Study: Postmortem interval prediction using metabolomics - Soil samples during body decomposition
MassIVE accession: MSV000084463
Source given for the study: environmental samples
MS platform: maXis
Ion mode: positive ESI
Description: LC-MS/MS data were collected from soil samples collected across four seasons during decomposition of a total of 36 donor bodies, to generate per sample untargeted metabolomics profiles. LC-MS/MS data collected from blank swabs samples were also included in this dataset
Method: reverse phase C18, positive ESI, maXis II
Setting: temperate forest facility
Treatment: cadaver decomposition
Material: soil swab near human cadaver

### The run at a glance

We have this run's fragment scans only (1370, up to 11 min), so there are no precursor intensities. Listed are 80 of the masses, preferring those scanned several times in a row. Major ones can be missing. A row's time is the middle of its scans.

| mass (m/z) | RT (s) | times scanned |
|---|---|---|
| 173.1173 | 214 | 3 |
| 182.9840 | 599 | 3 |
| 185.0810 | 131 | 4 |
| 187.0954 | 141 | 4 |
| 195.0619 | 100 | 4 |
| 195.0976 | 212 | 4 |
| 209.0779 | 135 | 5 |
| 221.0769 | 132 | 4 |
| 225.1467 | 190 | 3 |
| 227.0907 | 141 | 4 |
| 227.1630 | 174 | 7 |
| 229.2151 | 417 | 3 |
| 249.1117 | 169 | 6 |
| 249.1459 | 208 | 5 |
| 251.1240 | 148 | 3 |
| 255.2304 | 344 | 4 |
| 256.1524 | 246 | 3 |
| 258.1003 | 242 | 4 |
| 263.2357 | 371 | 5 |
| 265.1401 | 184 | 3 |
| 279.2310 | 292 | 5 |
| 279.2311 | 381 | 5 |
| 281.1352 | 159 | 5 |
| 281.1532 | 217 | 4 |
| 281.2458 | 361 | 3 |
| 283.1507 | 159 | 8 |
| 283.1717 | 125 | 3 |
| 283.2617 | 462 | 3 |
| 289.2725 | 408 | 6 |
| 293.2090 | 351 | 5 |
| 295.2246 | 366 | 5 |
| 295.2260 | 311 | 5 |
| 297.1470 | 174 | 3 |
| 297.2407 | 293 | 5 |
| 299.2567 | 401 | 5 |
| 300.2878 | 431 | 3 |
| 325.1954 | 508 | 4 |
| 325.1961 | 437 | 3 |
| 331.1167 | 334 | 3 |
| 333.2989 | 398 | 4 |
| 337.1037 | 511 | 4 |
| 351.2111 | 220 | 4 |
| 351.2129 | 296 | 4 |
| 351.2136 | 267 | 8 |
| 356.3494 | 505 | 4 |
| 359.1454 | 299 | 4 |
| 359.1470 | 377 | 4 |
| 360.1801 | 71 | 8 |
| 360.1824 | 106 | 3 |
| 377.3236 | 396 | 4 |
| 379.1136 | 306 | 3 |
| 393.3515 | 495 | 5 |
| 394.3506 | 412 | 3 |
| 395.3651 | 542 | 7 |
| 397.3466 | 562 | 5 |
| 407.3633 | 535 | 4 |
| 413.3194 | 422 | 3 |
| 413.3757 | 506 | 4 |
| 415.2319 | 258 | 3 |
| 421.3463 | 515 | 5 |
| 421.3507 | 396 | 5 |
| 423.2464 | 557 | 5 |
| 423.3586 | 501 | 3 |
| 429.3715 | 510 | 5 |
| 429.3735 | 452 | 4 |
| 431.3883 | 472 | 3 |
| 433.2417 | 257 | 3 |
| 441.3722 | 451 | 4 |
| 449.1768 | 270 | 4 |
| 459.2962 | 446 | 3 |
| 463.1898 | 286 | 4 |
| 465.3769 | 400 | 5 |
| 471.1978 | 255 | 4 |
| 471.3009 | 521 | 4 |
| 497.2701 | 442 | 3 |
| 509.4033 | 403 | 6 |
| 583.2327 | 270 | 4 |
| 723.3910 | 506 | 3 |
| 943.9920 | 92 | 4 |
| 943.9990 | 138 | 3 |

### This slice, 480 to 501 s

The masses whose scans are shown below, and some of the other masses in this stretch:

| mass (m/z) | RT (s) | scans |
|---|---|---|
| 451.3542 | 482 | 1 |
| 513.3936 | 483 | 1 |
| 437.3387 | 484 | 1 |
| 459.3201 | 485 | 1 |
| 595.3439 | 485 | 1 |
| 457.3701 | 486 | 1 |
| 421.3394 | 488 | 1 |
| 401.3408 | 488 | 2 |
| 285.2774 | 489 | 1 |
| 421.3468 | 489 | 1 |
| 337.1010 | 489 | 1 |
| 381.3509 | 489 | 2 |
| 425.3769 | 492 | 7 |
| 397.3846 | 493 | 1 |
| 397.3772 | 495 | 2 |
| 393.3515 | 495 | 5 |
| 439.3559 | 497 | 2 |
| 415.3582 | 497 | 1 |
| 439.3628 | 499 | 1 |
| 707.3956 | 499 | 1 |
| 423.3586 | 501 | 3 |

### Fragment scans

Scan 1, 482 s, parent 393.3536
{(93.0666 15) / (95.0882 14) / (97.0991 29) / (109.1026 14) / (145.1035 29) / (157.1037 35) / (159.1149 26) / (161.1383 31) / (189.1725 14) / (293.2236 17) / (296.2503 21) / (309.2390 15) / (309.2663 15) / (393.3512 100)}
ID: Low-mass fragments fit 109.1026 C8H13+.

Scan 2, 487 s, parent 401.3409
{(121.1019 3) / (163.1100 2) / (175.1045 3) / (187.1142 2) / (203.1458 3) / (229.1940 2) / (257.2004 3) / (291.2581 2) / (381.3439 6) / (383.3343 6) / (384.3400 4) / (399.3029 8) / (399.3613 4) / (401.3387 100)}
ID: Tentative composition C27H45O2+.

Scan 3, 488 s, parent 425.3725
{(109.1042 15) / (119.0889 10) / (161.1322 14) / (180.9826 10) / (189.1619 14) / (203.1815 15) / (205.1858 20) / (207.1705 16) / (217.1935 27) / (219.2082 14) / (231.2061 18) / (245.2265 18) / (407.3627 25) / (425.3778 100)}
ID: The ion is C30H49O+. A better scan would help confirm this.

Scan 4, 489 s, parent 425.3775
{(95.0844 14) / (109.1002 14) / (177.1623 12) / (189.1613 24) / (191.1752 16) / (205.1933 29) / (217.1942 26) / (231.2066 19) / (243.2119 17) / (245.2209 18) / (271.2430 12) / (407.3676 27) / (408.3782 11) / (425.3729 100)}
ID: The ion is C30H49O+.

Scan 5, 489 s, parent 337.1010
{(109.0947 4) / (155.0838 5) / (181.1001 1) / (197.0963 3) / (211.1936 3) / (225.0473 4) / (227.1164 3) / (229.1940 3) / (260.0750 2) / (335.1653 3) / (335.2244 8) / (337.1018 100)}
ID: The ion is C18H18NaO5+. Another ion of the same compound would help confirm this.

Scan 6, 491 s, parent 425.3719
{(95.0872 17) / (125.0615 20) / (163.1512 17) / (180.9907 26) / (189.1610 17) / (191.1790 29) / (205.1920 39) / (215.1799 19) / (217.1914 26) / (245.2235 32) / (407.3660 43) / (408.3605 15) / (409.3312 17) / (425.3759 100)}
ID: The ion is C30H49O+. A better scan would help confirm this.

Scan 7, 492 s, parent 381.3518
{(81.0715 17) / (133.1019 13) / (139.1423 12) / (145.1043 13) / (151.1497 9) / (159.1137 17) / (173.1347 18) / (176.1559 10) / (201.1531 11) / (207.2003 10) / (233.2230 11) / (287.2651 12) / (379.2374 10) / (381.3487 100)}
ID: Tentative composition C28H45+. A better scan would help confirm this.

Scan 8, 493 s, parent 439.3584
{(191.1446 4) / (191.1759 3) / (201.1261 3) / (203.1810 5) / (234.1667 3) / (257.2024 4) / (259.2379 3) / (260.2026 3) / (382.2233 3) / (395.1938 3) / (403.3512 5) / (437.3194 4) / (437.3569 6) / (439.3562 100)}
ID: Tentative composition C30H47O2+. A better scan would help confirm this.

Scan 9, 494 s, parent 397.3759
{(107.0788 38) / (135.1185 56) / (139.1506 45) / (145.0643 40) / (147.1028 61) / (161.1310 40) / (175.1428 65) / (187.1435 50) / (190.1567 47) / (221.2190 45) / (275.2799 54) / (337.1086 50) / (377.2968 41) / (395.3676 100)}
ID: Low-mass fragments fit 135.1185 C10H15+. Candidate ion formulas, none certain: C24H49N2O2+, score 0.11.

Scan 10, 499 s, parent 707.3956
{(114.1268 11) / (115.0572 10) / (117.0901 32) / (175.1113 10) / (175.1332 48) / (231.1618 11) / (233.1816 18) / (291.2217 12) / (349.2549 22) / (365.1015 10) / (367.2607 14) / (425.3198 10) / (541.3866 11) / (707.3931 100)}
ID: Ion C41H49F2N8O+; neutral C41H48F2N8O, RDBE 21; structure open.
Peak assignments:
114.1268 C7H16N+
115.0572 C6H8FO+
175.1332 C7H16FN4+
707.3931 C41H49F2N8O+ (precursor)

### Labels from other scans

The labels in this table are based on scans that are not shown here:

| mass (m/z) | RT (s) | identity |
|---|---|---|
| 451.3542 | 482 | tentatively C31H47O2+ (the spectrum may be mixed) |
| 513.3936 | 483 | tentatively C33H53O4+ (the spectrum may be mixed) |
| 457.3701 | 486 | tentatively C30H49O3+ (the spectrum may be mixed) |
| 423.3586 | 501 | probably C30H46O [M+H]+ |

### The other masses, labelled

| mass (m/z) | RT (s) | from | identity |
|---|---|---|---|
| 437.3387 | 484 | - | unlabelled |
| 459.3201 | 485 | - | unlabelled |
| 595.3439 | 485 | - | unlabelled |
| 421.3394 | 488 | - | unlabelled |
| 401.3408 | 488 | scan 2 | tentatively C27H45O2+ |
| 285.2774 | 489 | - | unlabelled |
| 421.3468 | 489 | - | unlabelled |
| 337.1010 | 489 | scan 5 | probably C18H18NaO5+ |
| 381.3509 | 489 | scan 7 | tentatively C28H45+ |
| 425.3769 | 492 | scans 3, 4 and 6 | probably C30H49O+ |
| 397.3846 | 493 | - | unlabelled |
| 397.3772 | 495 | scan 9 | unlabelled |
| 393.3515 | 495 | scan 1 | unlabelled |
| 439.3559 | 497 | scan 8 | tentatively C30H47O2+ |
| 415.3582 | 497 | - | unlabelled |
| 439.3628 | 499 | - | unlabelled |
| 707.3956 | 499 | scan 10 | C41H49F2N8O+ |